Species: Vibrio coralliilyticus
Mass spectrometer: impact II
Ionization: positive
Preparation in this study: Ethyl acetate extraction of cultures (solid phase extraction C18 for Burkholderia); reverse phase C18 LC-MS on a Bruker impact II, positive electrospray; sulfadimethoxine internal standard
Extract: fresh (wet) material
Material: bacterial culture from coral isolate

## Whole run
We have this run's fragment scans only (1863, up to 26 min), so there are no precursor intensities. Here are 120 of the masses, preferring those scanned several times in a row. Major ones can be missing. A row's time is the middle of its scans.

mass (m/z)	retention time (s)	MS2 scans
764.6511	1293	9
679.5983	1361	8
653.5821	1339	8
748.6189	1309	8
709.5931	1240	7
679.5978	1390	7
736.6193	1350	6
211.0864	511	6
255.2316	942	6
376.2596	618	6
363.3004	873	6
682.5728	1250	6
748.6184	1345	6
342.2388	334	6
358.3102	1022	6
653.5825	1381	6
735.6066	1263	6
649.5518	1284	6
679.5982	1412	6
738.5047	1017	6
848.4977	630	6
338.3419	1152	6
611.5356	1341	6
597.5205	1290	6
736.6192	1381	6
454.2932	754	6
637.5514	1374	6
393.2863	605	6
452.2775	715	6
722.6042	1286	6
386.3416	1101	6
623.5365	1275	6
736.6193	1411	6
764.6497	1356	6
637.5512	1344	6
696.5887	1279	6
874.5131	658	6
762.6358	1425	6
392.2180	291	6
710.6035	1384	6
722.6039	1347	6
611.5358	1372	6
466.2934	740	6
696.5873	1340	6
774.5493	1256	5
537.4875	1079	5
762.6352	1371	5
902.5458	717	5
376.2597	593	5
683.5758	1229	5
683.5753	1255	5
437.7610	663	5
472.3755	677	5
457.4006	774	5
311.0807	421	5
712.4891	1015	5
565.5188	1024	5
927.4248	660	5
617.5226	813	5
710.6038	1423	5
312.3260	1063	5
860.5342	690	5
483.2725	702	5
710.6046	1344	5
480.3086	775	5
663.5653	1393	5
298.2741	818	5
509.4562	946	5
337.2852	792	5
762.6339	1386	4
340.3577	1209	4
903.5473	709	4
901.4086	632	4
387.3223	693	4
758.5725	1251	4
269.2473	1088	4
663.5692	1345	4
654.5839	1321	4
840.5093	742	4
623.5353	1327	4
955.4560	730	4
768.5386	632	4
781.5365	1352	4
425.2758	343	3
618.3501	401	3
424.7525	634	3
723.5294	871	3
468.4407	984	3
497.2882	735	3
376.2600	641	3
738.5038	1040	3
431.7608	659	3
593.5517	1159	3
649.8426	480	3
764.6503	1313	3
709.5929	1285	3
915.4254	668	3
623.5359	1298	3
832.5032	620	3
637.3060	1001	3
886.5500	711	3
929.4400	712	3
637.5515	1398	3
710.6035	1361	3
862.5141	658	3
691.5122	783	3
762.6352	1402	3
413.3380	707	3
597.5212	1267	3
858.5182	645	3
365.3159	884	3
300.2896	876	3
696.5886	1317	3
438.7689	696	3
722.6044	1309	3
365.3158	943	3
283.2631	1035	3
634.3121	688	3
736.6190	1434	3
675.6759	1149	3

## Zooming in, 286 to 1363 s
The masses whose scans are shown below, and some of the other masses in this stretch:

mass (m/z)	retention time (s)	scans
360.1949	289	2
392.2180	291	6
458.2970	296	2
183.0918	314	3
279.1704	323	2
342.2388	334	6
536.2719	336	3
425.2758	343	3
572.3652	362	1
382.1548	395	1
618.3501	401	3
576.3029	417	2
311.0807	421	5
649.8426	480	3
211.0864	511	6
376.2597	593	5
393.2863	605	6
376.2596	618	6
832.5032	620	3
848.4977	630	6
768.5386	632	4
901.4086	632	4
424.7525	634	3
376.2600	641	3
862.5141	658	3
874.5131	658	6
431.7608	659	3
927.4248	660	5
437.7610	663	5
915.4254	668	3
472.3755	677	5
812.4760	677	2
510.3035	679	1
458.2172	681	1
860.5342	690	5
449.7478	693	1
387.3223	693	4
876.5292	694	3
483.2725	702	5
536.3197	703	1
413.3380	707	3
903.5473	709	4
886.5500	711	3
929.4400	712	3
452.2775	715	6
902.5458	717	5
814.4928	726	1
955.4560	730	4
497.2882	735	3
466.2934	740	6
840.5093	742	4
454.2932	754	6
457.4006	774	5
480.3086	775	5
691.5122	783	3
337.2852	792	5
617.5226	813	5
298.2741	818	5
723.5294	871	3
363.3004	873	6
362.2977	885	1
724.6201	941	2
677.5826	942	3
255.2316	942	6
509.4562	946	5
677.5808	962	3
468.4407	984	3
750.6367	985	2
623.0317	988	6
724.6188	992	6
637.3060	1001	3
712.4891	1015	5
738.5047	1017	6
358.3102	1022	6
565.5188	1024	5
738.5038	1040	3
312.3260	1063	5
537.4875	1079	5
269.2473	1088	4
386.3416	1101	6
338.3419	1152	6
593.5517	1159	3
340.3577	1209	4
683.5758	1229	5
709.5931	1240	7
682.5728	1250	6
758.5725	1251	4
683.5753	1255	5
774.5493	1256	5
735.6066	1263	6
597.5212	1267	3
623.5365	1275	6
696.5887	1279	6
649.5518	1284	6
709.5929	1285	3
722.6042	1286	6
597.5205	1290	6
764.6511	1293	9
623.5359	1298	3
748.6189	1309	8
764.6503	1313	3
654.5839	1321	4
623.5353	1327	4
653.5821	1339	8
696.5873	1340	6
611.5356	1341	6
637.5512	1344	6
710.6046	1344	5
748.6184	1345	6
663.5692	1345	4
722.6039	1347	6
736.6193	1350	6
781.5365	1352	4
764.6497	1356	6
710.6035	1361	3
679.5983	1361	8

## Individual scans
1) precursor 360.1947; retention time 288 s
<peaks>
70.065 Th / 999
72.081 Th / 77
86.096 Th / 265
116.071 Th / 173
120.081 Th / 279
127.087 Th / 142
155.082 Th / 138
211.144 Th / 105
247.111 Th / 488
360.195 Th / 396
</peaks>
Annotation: C16H30N3O4S+; most likely C16H29N3O4S as [M+H]+. No structure assigned.
Peak formulas, by exact mass:
70.065: C4H8N+
72.081: C4H10N+
86.096: C5H12N+
116.071: C5H10NO2+
120.081: C8H10N+
127.087: C6H11N2O+
155.082: C7H11N2O2+
211.144: C11H19N2O2+
247.111: C10H19N2O3S+
360.195: precursor

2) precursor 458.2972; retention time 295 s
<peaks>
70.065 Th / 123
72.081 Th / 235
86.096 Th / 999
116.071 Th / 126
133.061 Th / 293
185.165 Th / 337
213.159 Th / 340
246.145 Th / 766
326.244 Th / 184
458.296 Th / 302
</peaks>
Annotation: C21H40N5O6+; most likely C21H39N5O6 as [M+H]+. No structure assigned.
Peak formulas, by exact mass:
70.065: C4H8N+
72.081: C4H10N+
86.096: C5H12N+
116.071: C5H10NO2+
133.061: C4H9N2O3+
185.165: C10H21N2O+
213.159: C11H21N2O2+
246.145: C10H20N3O4+
326.244: C17H32N3O3+
458.296: precursor

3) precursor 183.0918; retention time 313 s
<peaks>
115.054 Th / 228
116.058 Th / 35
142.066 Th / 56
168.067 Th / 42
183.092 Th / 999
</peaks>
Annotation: Harman, Cc1nccc2c1[nH]c1ccccc12; C12H10N2, [M+H]+. No standard was run. Likely class: Harmala alkaloids.
Peak formulas, by exact mass:
115.054: C9H7+ loss of C3H4N2
142.066: C10H8N+ loss of C2H3N
168.067: C11H8N2+•
183.092: precursor
Ranked candidates for C12H10N2 [M+H]+:
Harman, Cc1nccc2c1[nH]c1ccccc12, p=0.92
something else, p=0.08

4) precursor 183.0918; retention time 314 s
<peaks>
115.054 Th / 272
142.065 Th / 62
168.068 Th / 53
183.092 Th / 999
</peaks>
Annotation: Harman, Cc1nccc2c1[nH]c1ccccc12; C12H10N2, [M+H]+. No standard was run. Likely class: Harmala alkaloids.
Peak formulas, by exact mass:
115.054: C9H7+ loss of C3H4N2
142.065: C10H8N+ loss of C2H3N
168.068: C11H8N2+•
183.092: precursor
Ranked candidates for C12H10N2 [M+H]+:
Harman, Cc1nccc2c1[nH]c1ccccc12, p=0.92
something else, p=0.08

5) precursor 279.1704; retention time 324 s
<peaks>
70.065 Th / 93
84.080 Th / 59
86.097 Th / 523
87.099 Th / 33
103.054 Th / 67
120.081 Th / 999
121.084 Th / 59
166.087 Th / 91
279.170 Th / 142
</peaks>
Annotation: Putatively H-Leu-Phe-OH (C15H22N2O3, [M+H]+): CC(C)CC(N)C(=O)NC(Cc1ccccc1)C(=O)O Could also be H-Phe-Leu-OH (CC(C)CC(NC(=O)C(N)Cc1ccccc1)C(=O)O). Class: Organic acids and derivatives / Carboxylic acids and derivatives.
Peak formulas, by exact mass:
84.080: C5H10N+
86.097: C5H12N+
103.054: C8H7+
120.081: C8H10N+
166.087: C9H12NO2+
279.170: precursor

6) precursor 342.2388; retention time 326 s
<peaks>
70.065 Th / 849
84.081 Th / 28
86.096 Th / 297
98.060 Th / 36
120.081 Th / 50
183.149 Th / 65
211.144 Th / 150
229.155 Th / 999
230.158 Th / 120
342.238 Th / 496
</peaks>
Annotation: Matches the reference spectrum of diprotin A. Formula C17H31N3O4, ion [M+H]+, structure CCC(C)C(N)C(=O)N1CCCC1C(=O)NC(C(=O)O)C(C)CC. Regioisomers cannot be ruled out by MS2.
Peak formulas, by exact mass:
70.065: C4H8N+
84.081: C5H10N+
86.096: C5H12N+
98.060: C5H8NO+
183.149: C10H19N2O+
211.144: C11H19N2O2+
229.155: C11H21N2O3+
342.238: precursor

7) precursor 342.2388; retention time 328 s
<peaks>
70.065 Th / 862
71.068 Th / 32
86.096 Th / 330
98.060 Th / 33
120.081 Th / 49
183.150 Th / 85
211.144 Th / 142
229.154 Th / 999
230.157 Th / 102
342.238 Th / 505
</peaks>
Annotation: [M+H]+ of diprotin A (C17H31N3O4); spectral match. CCC(C)C(N)C(=O)N1CCCC1C(=O)NC(C(=O)O)C(C)CC Stereochemistry is not determined.
Peak formulas, by exact mass:
70.065: C4H8N+
86.096: C5H12N+
98.060: C5H8NO+
183.150: C10H19N2O+
211.144: C11H19N2O2+
229.154: C11H21N2O3+
342.238: precursor

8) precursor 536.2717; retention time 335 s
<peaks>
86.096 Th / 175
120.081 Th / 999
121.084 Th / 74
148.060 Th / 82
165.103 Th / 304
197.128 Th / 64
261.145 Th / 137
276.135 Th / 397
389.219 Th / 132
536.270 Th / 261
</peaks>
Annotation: C25H38N5O8+; most likely C25H37N5O8 as [M+H]+. No structure assigned. Likely class: Polypeptides.
Peak formulas, by exact mass:
86.096: C5H12N+
120.081: C8H10N+
148.060: C5H10NO4+
165.103: C9H13N2O+
197.128: C10H17N2O2+
276.135: C14H18N3O3+
389.219: C20H29N4O4+
536.270: precursor
Ranked candidates for C25H37N5O8 [M+H]+:
CC(C)CC(NC(=O)C(CCC(N)=O)NC(=O)C(N)Cc1ccccc1)C(=O)NC(CCC(=O)O)C(=O)O (in silico), p=0.07
CCC(C)C(NC(=O)C(CCC(N)=O)NC(=O)C(N)Cc1ccccc1)C(=O)NC(CCC(=O)O)C(=O)O (in silico), p=0.06
something else, p=0.87

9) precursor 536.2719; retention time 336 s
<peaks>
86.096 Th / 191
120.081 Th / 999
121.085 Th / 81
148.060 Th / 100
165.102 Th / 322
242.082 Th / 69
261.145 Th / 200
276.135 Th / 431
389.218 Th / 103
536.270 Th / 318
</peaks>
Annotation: C25H38N5O8+; most likely C25H37N5O8 as [M+H]+. No structure assigned. Likely class: Polypeptides.
Peak formulas, by exact mass:
86.096: C5H12N+
120.081: C8H10N+
148.060: C5H10NO4+
165.102: C9H13N2O+
242.082: C14H12NO3+
261.145: C11H21N2O5+
276.135: C14H18N3O3+
389.218: C20H29N4O4+
536.270: precursor
Ranked candidates for C25H37N5O8 [M+H]+:
CC(C)CC(NC(=O)C(CCC(N)=O)NC(=O)C(N)Cc1ccccc1)C(=O)NC(CCC(=O)O)C(=O)O (in silico), p=0.07
CCC(C)C(NC(=O)C(CCC(N)=O)NC(=O)C(N)Cc1ccccc1)C(=O)NC(CCC(=O)O)C(=O)O (in silico), p=0.06
something else, p=0.87

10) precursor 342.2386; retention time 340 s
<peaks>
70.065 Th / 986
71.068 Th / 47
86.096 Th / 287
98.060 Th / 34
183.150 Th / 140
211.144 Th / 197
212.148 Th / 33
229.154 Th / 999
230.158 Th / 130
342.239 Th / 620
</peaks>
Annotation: Level 2: diprotin A | C17H31N3O4 | [M+H]+ | CCC(C)C(N)C(=O)N1CCCC1C(=O)NC(C(=O)O)C(C)CC Isomers are not excluded. Compound class: Organic acids and derivatives / Carboxylic acids and derivatives.
Peak formulas, by exact mass:
70.065: C4H8N+
86.096: C5H12N+
98.060: C5H8NO+
183.150: C10H19N2O+
211.144: C11H19N2O2+
229.154: C11H21N2O3+
342.239: precursor

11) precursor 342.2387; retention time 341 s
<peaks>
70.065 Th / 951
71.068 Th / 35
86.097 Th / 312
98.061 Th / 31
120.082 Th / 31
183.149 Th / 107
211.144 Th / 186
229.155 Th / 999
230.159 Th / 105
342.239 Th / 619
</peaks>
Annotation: Neutral formula C17H31N3O4 ([M+H]+); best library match diprotin A, SMILES CCC(C)C(N)C(=O)N1CCCC1C(=O)NC(C(=O)O)C(C)CC. Stereochemistry is not determined.
Peak formulas, by exact mass:
70.065: C4H8N+
86.097: C5H12N+
98.061: C5H8NO+
183.149: C10H19N2O+
211.144: C11H19N2O2+
229.155: C11H21N2O3+
342.239: precursor

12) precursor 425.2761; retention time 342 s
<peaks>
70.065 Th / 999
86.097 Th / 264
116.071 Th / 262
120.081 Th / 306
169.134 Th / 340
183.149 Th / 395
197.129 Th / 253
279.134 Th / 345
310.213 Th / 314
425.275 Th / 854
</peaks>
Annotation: C21H37N4O5+; most likely C21H36N4O5 as [M+H]+. No structure assigned.
Peak formulas, by exact mass:
70.065: C4H8N+
86.097: C5H12N+
116.071: C5H10NO2+
120.081: C8H10N+
169.134: C9H17N2O+
183.149: C10H19N2O+
197.129: C10H17N2O2+
279.134: C14H19N2O4+
310.213: C16H28N3O3+
425.275: precursor
Ranked candidates for C21H36N4O5 [M+H]+:
CC(C)CC(N)C(=O)N1CCCC1C(=O)NC(C(=O)N1CCCC1C(=O)O)C(C)C (in silico), p=0.11
CCC(C)C(N)C(=O)N1CCCC1C(=O)NC(C(=O)N1CCCC1C(=O)O)C(C)C (in silico), p=0.03
something else, p=0.86

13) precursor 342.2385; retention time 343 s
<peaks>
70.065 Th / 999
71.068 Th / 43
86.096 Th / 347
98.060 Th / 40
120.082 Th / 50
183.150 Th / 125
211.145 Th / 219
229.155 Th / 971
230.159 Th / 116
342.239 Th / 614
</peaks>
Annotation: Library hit: diprotin A; C17H31N3O4; [M+H]+; CCC(C)C(N)C(=O)N1CCCC1C(=O)NC(C(=O)O)C(C)CC. No standard was run, so an isomer is possible.
Peak formulas, by exact mass:
70.065: C4H8N+
86.096: C5H12N+
98.060: C5H8NO+
183.150: C10H19N2O+
211.145: C11H19N2O2+
229.155: C11H21N2O3+
342.239: precursor

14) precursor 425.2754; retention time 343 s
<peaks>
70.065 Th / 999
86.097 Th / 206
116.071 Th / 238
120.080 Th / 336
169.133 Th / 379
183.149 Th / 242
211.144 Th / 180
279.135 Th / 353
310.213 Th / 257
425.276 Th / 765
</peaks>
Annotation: C21H37N4O5+; most likely C21H36N4O5 as [M+H]+. No structure assigned.
Peak formulas, by exact mass:
70.065: C4H8N+
86.097: C5H12N+
116.071: C5H10NO2+
120.080: C8H10N+
169.133: C9H17N2O+
183.149: C10H19N2O+
211.144: C11H19N2O2+
310.213: C16H28N3O3+
425.276: precursor
Ranked candidates for C21H36N4O5 [M+H]+:
CC(C)CC(N)C(=O)N1CCCC1C(=O)NC(C(=O)N1CCCC1C(=O)O)C(C)C (in silico), p=0.11
CCC(C)C(N)C(=O)N1CCCC1C(=O)NC(C(=O)N1CCCC1C(=O)O)C(C)C (in silico), p=0.03
something else, p=0.86

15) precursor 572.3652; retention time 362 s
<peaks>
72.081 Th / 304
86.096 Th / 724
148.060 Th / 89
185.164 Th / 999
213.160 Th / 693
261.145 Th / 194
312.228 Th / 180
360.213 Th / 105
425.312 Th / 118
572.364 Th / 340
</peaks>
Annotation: Tentative composition C27H50N5O8+.
Peak formulas, by exact mass:
72.081: C4H10N+
86.096: C5H12N+
148.060: C5H10NO4+
185.164: C10H21N2O+
213.160: C11H21N2O2+
261.145: C11H21N2O5+
312.228: C16H30N3O3+
360.213: C16H30N3O6+
572.364: precursor
Ranked candidates for C27H49N5O8 [M+H]+:
CC(C)CC(N)C(=O)NC(C(=O)NC(CC(=O)O)C(=O)NC(CC(C)C)C(=O)NC(CC(C)C)C(=O)O)C(C)C, p=0.11
CCC(C)C(N)C(=O)NC(C(=O)NC(CC(=O)O)C(=O)NC(C(=O)NC(C(=O)O)C(C)CC)C(C)CC)C(C)C, p=0.07
CCC(C)C(NC(=O)C(CC(C)C)NC(=O)C(NC(=O)C(N)CCC(=O)O)C(C)C)C(=O)NC(C(=O)O)C(C)C, p=0.05
CCC(C)C(NC(=O)C(NC(=O)C(CC(=O)O)NC(=O)C(NC(=O)C(N)CC(C)C)C(C)C)C(C)CC)C(=O)O (in silico), p=0.03
something else, p=0.74

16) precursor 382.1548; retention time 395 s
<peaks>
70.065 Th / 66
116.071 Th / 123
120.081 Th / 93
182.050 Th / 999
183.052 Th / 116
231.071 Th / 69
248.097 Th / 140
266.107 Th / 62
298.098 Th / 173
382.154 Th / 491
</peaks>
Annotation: C16H24N5O4S+; most likely C16H23N5O4S as [M+H]+. No structure assigned. Likely class: Purine nucleosides.
Peak formulas, by exact mass:
70.065: C4H8N+
116.071: C5H10NO2+
120.081: C8H10N+
182.050: C6H8N5S+
248.097: C11H14N5S+
266.107: C11H16N5OS+
298.098: C11H16N5O3S+ loss of C5H8O
382.154: precursor
Ranked candidates for C16H23N5O4S [M+H]+:
CSc1nc(NCC=C(C)CO)c2ncn(C3CC(O)C(CO)O3)c2n1 (in silico), p=0.20
something else, p=0.80

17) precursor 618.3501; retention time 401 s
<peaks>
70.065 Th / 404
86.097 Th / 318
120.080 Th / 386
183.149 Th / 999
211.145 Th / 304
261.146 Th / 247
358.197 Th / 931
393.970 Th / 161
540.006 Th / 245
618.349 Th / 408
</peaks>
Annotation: C31H48N5O8+; most likely C31H47N5O8 as [M+H]+. No structure assigned. Likely class: Polypeptides.
Peak formulas, by exact mass:
70.065: C4H8N+
86.097: C5H12N+
120.080: C8H10N+
183.149: C10H19N2O+
211.145: C11H19N2O2+
358.197: C16H28N3O6+
618.349: precursor

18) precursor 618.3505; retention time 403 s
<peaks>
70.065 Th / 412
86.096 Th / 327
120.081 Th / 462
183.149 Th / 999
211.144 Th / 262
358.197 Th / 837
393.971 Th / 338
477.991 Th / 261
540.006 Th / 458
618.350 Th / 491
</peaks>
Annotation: C31H48N5O8+; most likely C31H47N5O8 as [M+H]+. No structure assigned. Likely class: Polypeptides.
Peak formulas, by exact mass:
70.065: C4H8N+
86.096: C5H12N+
120.081: C8H10N+
183.149: C10H19N2O+
211.144: C11H19N2O2+
358.197: C16H28N3O6+
618.350: precursor

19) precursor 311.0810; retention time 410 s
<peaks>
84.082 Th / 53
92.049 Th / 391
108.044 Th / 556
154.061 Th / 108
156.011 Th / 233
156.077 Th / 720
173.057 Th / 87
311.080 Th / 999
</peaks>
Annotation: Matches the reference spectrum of Sulfadimethoxine. Formula C12H14N4O4S, ion [M+H]+, structure COc1cc(NS(=O)(=O)c2ccc(N)cc2)nc(OC)n1. Ambiguous: Sulfadoxine (COc1ncnc(NS(=O)(=O)c2ccc(N)cc2)c1OC) fits too.
Peak formulas, by exact mass:
92.049: C6H6N+
108.044: C6H6NO+
154.061: C6H8N3O2+
156.011: C6H6NO2S+
156.077: C6H10N3O2+
173.057: C9H7N3O+•
311.080: precursor

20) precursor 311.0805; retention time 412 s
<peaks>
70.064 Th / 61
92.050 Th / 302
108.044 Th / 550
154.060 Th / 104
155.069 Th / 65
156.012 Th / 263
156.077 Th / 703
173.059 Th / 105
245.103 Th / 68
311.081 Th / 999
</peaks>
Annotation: [M+H]+, C12H14N4O4S, COc1cc(NS(=O)(=O)c2ccc(N)cc2)nc(OC)n1, Sulfadimethoxine [level 2] Could also be Sulfadoxine (COc1ncnc(NS(=O)(=O)c2ccc(N)cc2)c1OC). Class: Benzenoids > Benzene and substituted derivatives.
Peak formulas, by exact mass:
92.050: C6H6N+
108.044: C6H6NO+
156.012: C6H6NO2S+
156.077: C6H10N3O2+
245.103: C12H13N4O2+ loss of H2O2S
311.081: precursor

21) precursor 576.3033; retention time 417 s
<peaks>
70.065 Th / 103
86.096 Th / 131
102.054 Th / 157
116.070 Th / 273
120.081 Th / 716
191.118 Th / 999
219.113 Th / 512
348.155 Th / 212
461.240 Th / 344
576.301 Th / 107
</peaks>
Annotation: C28H42N5O8+; most likely C28H41N5O8 as [M+H]+. No structure assigned. Likely class: Polypeptides.
Peak formulas, by exact mass:
70.065: C4H8N+
86.096: C5H12N+
102.054: C4H8NO2+
116.070: C5H10NO2+
120.081: C8H10N+
191.118: C11H15N2O+
219.113: C12H15N2O2+
348.155: C17H22N3O5+
461.240: C23H33N4O6+
576.301: precursor

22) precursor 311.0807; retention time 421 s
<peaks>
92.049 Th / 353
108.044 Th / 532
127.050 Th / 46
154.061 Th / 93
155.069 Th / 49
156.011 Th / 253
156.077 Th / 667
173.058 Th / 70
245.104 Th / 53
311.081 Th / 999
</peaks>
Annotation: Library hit: Sulfadimethoxine; C12H14N4O4S; [M+H]+; N(c1cc(OC)nc(OC)n1)S(=O)(=O)c1ccc(N)cc1. The spectrum does not separate it from Sulfadoxine (COc1ncnc(NS(=O)(=O)c2ccc(N)cc2)c1OC). Class: Benzenoids / Benzene and substituted derivatives.
Peak formulas, by exact mass:
92.049: C6H6N+
108.044: C6H6NO+
127.050: C5H7N2O2+
154.061: C6H8N3O2+
156.011: C6H6NO2S+
156.077: C6H10N3O2+
173.058: C9H7N3O+•
245.104: C12H13N4O2+ loss of H2O2S
311.081: precursor

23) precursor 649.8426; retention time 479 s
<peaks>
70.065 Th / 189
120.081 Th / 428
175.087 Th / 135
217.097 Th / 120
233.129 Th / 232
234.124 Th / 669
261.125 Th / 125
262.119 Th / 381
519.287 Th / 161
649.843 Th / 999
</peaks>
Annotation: Fragments with one fitting formula: 120.081 C8H10N+, 70.065 C4H8N+. Commonly read as 120.081 (phenylalanine immonium), 70.065 (proline immonium), though other structures fit.

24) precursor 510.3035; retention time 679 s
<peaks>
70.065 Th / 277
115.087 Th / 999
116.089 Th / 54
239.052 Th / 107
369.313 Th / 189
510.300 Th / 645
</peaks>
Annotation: Fragments with one fitting formula: 115.087 C5H11N2O+, 70.065 C4H8N+. Commonly read as 70.065 (proline immonium), though other structures fit.

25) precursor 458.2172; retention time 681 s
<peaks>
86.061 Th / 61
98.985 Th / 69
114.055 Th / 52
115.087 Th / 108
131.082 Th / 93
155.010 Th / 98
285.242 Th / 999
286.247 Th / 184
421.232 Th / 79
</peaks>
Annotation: Fragments with one fitting formula: 131.082 C5H11N2O2+, 115.087 C5H11N2O+, 114.055 C5H8NO2+, 86.061 C4H8NO+.

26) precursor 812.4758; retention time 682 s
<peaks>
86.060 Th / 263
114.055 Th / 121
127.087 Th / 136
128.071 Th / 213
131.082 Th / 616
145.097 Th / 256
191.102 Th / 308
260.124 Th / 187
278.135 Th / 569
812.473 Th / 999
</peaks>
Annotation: Fragments with one fitting formula: 145.097 C6H13N2O2+, 131.082 C5H11N2O2+, 128.071 C6H10NO2+, 127.087 C6H11N2O+, 114.055 C5H8NO2+, 86.060 C4H8NO+.

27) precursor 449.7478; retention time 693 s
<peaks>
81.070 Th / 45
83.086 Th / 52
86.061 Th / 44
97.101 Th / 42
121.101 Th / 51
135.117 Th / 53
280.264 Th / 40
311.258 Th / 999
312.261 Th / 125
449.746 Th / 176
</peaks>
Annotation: Fragments with one fitting formula: 135.117 C10H15+, 121.101 C9H13+, 83.086 C6H11+.

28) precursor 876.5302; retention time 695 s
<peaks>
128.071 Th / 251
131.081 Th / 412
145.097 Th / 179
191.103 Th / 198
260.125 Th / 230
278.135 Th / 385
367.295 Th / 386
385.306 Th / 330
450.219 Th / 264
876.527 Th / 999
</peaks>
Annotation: C40H74N7O14+; most likely C40H73N7O14 as [M+H]+. No structure assigned.
Peak formulas, by exact mass:
128.071: C6H10NO2+
131.081: C5H11N2O2+
145.097: C6H13N2O2+
191.103: C7H15N2O4+
367.295: C21H39N2O3+
876.527: precursor
Ranked candidates for C40H73N7O14 [M+H]+:
CCCCCCCCCCCCCC(O)CC(=O)NC(CCCN(O)C(C)=O)C(=O)NC(CCCN(O)C(C)=O)C(=O)NC(CO)C(=O)NC(CCCN(O)C(C)=O)C(=O)O (in silico), p=0.20
something else, p=0.80

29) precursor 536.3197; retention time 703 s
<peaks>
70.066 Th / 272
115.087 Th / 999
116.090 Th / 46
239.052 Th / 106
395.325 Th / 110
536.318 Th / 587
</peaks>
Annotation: Fragments with one fitting formula: 115.087 C5H11N2O+, 70.066 C4H8N+. Commonly read as 70.066 (proline immonium), though other structures fit.

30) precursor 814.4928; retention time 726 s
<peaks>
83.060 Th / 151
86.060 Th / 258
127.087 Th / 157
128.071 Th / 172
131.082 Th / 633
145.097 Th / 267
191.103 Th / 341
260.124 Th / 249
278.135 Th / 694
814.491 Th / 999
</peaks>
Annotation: Fragments with one fitting formula: 145.097 C6H13N2O2+, 131.082 C5H11N2O2+, 128.071 C6H10NO2+, 127.087 C6H11N2O+, 86.060 C4H8NO+, 83.060 C4H7N2+.

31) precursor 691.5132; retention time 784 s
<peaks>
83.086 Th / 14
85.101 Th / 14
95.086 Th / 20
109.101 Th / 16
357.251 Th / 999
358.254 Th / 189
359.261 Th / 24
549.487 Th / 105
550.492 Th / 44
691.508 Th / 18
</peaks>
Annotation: Tentative composition C40H68N4NaO4+. This ion alone may not settle the call.

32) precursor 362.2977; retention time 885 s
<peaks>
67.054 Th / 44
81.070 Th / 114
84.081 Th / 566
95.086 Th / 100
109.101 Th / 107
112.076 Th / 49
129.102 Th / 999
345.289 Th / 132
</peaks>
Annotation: Fragments with one fitting formula: 129.102 C6H13N2O+, 109.101 C8H13+, 95.086 C7H11+, 84.081 C5H10N+, 81.070 C6H9+. Commonly read as 84.081 (lysine or pipecolate immonium), though other structures fit.

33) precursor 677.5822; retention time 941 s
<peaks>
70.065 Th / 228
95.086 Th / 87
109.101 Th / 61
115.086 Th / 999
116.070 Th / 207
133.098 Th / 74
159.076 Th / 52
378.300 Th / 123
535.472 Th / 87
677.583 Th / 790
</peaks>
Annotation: C41H77N2O5+; most likely C41H76N2O5 as [M+H]+. No structure assigned.
Peak formulas, by exact mass:
70.065: C4H8N+
95.086: C7H11+
109.101: C8H13+
115.086: C5H11N2O+
116.070: C5H10NO2+
159.076: C6H11N2O3+
378.300: C23H40NO3+
535.472: C34H63O4+
677.583: precursor
Ranked candidates for C41H76N2O5 [M+H]+:
CCCCCCCCC=CCCCCCCCC(=O)OC(C=CCCCCCCCC)CCCCCCC(=O)NC(CCCN)C(=O)O, p=0.18
CCCCCC=CCC=CCCCCCCCC(=O)OC(CCCCCCCCC)CCCCCCCC(=O)NC(CCCN)C(=O)O, p=0.06
CCCCCC=CCC=CCCCCCCCCCC(=O)OC(CCCCCCCC)CCCCCCC(=O)NC(CCCN)C(=O)O, p=0.04
CCCCCCC=CCC=CCCCCCCCC(=O)OC(CCCCCCCC)CCCCCCCC(=O)NC(CCCN)C(=O)O, p=0.04
CCCCCCC=CCC=CCCCCCCCCCC(=O)OC(CCCCCCC)CCCCCCC(=O)NC(CCCN)C(=O)O, p=0.04
something else, p=0.64

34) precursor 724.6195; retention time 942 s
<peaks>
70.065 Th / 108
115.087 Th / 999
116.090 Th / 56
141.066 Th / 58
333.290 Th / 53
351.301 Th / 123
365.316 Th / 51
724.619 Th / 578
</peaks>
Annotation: Candidate ion formulas, none certain: C42H82N3O6+ 0.27. Fragments with one fitting formula: 141.066 C6H9N2O2+, 115.087 C5H11N2O+, 70.065 C4H8N+.

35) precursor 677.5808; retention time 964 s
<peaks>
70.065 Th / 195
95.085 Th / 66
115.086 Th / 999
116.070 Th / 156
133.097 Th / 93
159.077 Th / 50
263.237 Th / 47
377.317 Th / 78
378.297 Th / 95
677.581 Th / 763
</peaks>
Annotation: C41H77N2O5+; most likely C41H76N2O5 as [M+H]+. No structure assigned.
Peak formulas, by exact mass:
70.065: C4H8N+
95.085: C7H11+
115.086: C5H11N2O+
116.070: C5H10NO2+
133.097: C5H13N2O2+
159.077: C6H11N2O3+
263.237: C18H31O+
377.317: C23H41N2O2+
677.581: precursor
Ranked candidates for C41H76N2O5 [M+H]+:
CCCCCCCCC=CCCCCCCCC(=O)OC(C=CCCCCCCCC)CCCCCCC(=O)NC(CCCN)C(=O)O, p=0.18
CCCCCC=CCC=CCCCCCCCC(=O)OC(CCCCCCCCC)CCCCCCCC(=O)NC(CCCN)C(=O)O, p=0.06
CCCCCC=CCC=CCCCCCCCCCC(=O)OC(CCCCCCCC)CCCCCCC(=O)NC(CCCN)C(=O)O, p=0.04
CCCCCCC=CCC=CCCCCCCCC(=O)OC(CCCCCCCC)CCCCCCCC(=O)NC(CCCN)C(=O)O, p=0.04
CCCCCCC=CCC=CCCCCCCCCCC(=O)OC(CCCCCCC)CCCCCCC(=O)NC(CCCN)C(=O)O, p=0.04
something else, p=0.64

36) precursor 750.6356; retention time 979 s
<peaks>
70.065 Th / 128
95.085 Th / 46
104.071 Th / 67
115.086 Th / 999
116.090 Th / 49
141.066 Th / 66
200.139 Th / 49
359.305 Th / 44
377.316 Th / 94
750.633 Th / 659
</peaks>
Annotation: Candidate ion formulas, none certain: C44H84N3O6+ 0.13. Fragments with one fitting formula: 141.066 C6H9N2O2+, 115.086 C5H11N2O+, 104.071 C4H10NO2+, 70.065 C4H8N+.

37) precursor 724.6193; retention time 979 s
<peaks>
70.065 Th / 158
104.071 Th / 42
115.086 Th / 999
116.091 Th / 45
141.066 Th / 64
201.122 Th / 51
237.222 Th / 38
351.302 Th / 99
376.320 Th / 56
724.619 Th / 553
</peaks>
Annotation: Fragments with one fitting formula: 141.066 C6H9N2O2+, 115.086 C5H11N2O+, 70.065 C4H8N+. Commonly read as 70.065 (proline immonium), though other structures fit.

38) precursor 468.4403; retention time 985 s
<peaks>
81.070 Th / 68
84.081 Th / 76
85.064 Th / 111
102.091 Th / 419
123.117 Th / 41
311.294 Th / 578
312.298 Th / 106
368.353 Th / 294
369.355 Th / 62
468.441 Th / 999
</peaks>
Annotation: Tentatively CCCCCCCCCCCCCCCCCC(=O)OCCN1C(C)(C)CC(O)CC1(C)C or a related isomer (C29H57NO3, [M+H]+). Likely class: Fatty Acyls.
Peak formulas, by exact mass:
81.070: C6H9+
84.081: C5H10N+
85.064: C5H9O+
102.091: C5H12NO+
123.117: C9H15+
311.294: C20H39O2+
368.353: C23H46NO2+
468.441: precursor

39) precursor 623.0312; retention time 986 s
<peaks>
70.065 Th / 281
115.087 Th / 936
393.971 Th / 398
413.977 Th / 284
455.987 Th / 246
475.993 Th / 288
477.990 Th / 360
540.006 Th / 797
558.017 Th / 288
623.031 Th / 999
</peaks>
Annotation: Fragments with one fitting formula: 115.087 C5H11N2O+, 70.065 C4H8N+. Commonly read as 70.065 (proline immonium), though other structures fit.

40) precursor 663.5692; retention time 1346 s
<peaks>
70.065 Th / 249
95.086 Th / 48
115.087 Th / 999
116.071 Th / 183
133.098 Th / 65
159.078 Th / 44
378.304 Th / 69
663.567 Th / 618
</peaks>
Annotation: C40H75N2O5+; most likely C40H74N2O5 as [M+H]+. No structure assigned.
Peak formulas, by exact mass:
70.065: C4H8N+
95.086: C7H11+
115.087: C5H11N2O+
116.071: C5H10NO2+
133.098: C5H13N2O2+
663.567: precursor
Ranked candidates for C40H74N2O5 [M+H]+:
CCCCCCCC=CCCCCCCCC(=O)OC(C=CCCCCCCCC)CCCCCCC(=O)NC(CCCN)C(=O)O, p=0.08
CCCCCC=CCC=CCCCCCCCC(=O)OC(CCCCCCCC)CCCCCCCC(=O)NC(CCCN)C(=O)O, p=0.04
CCCCCC=CCC=CCCCCCCCCCCCC(=O)OC(CCCCCC)CCCCCC(=O)NC(CCCN)C(=O)O, p=0.03
something else, p=0.85

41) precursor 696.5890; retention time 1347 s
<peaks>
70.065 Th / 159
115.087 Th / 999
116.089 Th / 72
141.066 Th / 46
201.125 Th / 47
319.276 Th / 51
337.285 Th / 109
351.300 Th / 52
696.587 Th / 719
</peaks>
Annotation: Tentative composition C40H78N3O6+.
Peak formulas, by exact mass:
70.065: C4H8N+
115.087: C5H11N2O+
141.066: C6H9N2O2+
319.276: C20H35N2O+
337.285: C20H37N2O2+
351.300: C21H39N2O2+
696.587: precursor

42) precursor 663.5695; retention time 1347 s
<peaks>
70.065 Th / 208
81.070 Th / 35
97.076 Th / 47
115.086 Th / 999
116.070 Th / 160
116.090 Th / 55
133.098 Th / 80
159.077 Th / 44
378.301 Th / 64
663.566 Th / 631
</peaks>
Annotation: C40H75N2O5+; most likely C40H74N2O5 as [M+H]+. No structure assigned.
Peak formulas, by exact mass:
70.065: C4H8N+
97.076: C5H9N2+
115.086: C5H11N2O+
116.070: C5H10NO2+
133.098: C5H13N2O2+
159.077: C6H11N2O3+
378.301: C23H40NO3+
663.566: precursor
Ranked candidates for C40H74N2O5 [M+H]+:
CCCCCCCC=CCCCCCCCC(=O)OC(C=CCCCCCCCC)CCCCCCC(=O)NC(CCCN)C(=O)O, p=0.08
CCCCCC=CCC=CCCCCCCCC(=O)OC(CCCCCCCC)CCCCCCCC(=O)NC(CCCN)C(=O)O, p=0.04
CCCCCC=CCC=CCCCCCCCCCCCC(=O)OC(CCCCCC)CCCCCC(=O)NC(CCCN)C(=O)O, p=0.03
something else, p=0.85

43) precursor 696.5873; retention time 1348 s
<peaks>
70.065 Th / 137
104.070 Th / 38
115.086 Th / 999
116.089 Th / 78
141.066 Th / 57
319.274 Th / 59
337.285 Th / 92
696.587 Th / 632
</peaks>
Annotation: Tentative composition C40H78N3O6+.
Peak formulas, by exact mass:
70.065: C4H8N+
115.086: C5H11N2O+
141.066: C6H9N2O2+
319.274: C20H35N2O+
337.285: C20H37N2O2+
696.587: precursor

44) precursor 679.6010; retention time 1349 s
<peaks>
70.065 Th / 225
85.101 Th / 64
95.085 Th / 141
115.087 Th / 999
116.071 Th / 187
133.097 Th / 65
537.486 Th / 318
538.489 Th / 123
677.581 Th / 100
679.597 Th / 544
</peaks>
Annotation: C41H79N2O5+; most likely C41H78N2O5 as [M+H]+. No structure assigned.
Peak formulas, by exact mass:
70.065: C4H8N+
85.101: C6H13+
95.085: C7H11+
115.087: C5H11N2O+
116.071: C5H10NO2+
133.097: C5H13N2O2+
537.486: C34H65O4+
679.597: precursor
Ranked candidates for C41H78N2O5 [M+H]+:
CCCCCCCCC=CC(CCCCCCC(=O)NC(CCCN)C(=O)O)OC(=O)CCCCCCCCCCCCCCCCC, p=0.21
CCCCCCCCC=CC(CCCCCCCCC(=O)NC(CCCN)C(=O)O)OC(=O)CCCCCCCCCCCCCCC, p=0.04
something else, p=0.75

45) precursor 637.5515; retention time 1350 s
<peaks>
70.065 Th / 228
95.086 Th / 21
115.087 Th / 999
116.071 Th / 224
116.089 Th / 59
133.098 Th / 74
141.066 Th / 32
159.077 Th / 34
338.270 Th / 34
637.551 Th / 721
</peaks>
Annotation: C38H73N2O5+; most likely C38H72N2O5 as [M+H]+. No structure assigned. Likely class: Carboxylic acids and derivatives.
Peak formulas, by exact mass:
70.065: C4H8N+
115.087: C5H11N2O+
116.071: C5H10NO2+
133.098: C5H13N2O2+
637.551: precursor
Ranked candidates for C38H72N2O5 [M+H]+:
CCCCCCCCC=CCCCCCCCC(=O)OC(CCCCCCC)CCCCCCC(=O)NC(CCCN)C(=O)O, p=0.12
CCCCCCC=CCCCCCCCC(=O)OC(CCCCCCCC)CCCCCCCC(=O)NC(CCCN)C(=O)O, p=0.04
CCCCCCCCC=CCCCCCCCC(=O)OC(CCCCCCCCCCCC)CC(=O)NC(CCCN)C(=O)O (in silico), p=0.04
CCCCCCCCC=CCCCCCCCCCC(=O)OC(CCCCCC)CCCCCC(=O)NC(CCCN)C(=O)O, p=0.03
something else, p=0.77

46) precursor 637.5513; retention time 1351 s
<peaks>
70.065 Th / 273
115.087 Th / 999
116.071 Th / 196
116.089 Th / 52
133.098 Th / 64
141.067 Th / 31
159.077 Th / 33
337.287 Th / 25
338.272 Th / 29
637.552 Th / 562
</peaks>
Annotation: C38H73N2O5+; most likely C38H72N2O5 as [M+H]+. No structure assigned. Likely class: Carboxylic acids and derivatives.
Peak formulas, by exact mass:
70.065: C4H8N+
115.087: C5H11N2O+
116.071: C5H10NO2+
133.098: C5H13N2O2+
637.552: precursor
Ranked candidates for C38H72N2O5 [M+H]+:
CCCCCCCCC=CCCCCCCCC(=O)OC(CCCCCCC)CCCCCCC(=O)NC(CCCN)C(=O)O, p=0.12
CCCCCCC=CCCCCCCCC(=O)OC(CCCCCCCC)CCCCCCCC(=O)NC(CCCN)C(=O)O, p=0.04
CCCCCCCCC=CCCCCCCCC(=O)OC(CCCCCCCCCCCC)CC(=O)NC(CCCN)C(=O)O (in silico), p=0.04
CCCCCCCCC=CCCCCCCCCCC(=O)OC(CCCCCC)CCCCCC(=O)NC(CCCN)C(=O)O, p=0.03
something else, p=0.77

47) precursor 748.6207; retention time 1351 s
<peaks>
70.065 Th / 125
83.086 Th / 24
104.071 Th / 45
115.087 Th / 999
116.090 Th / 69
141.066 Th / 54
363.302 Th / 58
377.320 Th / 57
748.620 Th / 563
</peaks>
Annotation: Fragments with one fitting formula: 141.066 C6H9N2O2+, 115.087 C5H11N2O+, 70.065 C4H8N+.

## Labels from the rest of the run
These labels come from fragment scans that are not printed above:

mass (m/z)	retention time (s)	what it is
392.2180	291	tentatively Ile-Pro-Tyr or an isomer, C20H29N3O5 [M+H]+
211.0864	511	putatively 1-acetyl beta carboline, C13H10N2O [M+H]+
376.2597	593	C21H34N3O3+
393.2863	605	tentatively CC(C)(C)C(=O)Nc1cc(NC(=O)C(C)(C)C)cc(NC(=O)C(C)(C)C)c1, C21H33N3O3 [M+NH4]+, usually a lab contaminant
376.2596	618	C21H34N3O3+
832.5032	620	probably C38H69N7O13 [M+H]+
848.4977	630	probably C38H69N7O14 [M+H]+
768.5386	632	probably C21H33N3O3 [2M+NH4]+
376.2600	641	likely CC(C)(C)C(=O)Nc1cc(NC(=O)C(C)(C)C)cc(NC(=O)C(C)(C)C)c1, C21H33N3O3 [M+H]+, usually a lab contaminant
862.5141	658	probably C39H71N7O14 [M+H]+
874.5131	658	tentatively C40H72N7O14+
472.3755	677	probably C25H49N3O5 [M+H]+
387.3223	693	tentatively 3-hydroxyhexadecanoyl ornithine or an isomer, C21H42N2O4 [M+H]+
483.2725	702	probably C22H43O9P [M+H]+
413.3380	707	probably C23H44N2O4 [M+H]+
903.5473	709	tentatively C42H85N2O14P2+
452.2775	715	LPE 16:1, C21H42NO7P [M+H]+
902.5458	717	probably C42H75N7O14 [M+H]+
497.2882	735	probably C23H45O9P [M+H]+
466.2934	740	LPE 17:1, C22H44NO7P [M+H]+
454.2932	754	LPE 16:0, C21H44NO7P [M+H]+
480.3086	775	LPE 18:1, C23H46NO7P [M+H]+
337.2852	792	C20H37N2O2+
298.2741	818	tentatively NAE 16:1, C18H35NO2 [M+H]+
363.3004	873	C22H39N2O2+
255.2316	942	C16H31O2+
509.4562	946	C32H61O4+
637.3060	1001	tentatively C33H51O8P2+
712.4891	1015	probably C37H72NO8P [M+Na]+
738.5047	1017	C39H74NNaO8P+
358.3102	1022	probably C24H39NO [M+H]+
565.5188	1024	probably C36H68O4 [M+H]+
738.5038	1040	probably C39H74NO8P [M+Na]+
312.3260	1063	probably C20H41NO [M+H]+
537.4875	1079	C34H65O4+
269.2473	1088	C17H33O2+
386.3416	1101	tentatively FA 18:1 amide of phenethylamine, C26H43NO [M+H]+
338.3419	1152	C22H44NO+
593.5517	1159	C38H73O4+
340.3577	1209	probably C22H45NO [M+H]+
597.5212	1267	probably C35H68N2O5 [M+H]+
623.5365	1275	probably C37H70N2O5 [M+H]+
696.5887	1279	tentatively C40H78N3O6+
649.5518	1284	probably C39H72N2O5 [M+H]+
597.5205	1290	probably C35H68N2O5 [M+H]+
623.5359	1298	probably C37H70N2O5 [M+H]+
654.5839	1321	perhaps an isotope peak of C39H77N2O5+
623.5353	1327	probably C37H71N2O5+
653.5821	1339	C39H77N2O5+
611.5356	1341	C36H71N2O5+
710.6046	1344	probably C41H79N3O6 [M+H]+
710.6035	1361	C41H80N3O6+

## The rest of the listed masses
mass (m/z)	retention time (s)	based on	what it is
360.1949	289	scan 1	probably C16H29N3O4S [M+H]+
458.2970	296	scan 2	probably C21H39N5O6 [M+H]+
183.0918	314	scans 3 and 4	Harman, C12H10N2 [M+H]+
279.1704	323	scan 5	putatively H-Leu-Phe-OH or an isomer, C15H22N2O3 [M+H]+
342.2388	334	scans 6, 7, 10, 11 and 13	putatively diprotin A or an isomer, C17H31N3O4 [M+H]+
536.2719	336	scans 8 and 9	probably C25H37N5O8 [M+H]+
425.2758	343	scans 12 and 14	probably C21H36N4O5 [M+H]+
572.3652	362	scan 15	tentatively C27H50N5O8+
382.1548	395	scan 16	probably C16H23N5O4S [M+H]+
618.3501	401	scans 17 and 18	probably C31H47N5O8 [M+H]+
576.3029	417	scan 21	probably C28H41N5O8 [M+H]+
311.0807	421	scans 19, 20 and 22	putatively Sulfadimethoxine or an isomer, C12H14N4O4S [M+H]+, often an added standard
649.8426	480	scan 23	not assigned
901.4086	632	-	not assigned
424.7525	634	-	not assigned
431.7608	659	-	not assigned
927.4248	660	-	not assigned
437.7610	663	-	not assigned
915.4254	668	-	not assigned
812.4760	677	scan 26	not assigned
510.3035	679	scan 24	not assigned
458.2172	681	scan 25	not assigned
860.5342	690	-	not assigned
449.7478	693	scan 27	not assigned
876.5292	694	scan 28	probably C40H73N7O14 [M+H]+
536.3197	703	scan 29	not assigned
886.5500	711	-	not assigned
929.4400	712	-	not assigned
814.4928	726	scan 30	not assigned
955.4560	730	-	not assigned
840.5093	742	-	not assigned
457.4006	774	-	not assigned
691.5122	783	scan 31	tentatively C40H68N4NaO4+
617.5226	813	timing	probably [2M+Na]+ of the molecule that gives 298.2741 (tentatively NAE 16:1)
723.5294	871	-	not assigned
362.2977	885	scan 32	not assigned
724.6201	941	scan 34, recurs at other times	not assigned (perhaps background, or a peak's tail)
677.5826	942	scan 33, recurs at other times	probably C41H76N2O5 [M+H]+ (perhaps background, or a peak's tail)
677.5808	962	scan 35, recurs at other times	probably C41H76N2O5 [M+H]+ (perhaps background, or a peak's tail)
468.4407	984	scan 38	tentatively CCCCCCCCCCCCCCCCCC(=O)OCCN1C(C)(C)CC(O)CC1(C)C or an isomer, C29H57NO3 [M+H]+, usually a lab contaminant
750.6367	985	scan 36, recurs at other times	not assigned (perhaps background, or a peak's tail)
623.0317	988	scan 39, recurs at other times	not assigned (perhaps background, or a peak's tail)
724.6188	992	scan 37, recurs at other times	not assigned (perhaps background, or a peak's tail)
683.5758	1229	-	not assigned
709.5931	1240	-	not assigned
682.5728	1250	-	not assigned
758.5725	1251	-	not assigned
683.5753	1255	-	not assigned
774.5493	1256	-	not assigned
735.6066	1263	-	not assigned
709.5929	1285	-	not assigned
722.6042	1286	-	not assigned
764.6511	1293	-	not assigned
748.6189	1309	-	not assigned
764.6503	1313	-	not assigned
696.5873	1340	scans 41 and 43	tentatively C40H78N3O6+
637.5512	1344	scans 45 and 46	probably C38H72N2O5 [M+H]+
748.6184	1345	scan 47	not assigned
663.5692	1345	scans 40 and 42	probably C40H74N2O5 [M+H]+
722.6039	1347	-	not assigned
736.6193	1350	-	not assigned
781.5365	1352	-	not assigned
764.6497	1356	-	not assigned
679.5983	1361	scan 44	probably C41H78N2O5 [M+H]+

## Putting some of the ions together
- At 818 s, 2 masses probably come from one molecule, tentatively NAE 16:1 (C18H35NO2): 298.2741 [M+H]+ and 617.5226 [2M+Na]+.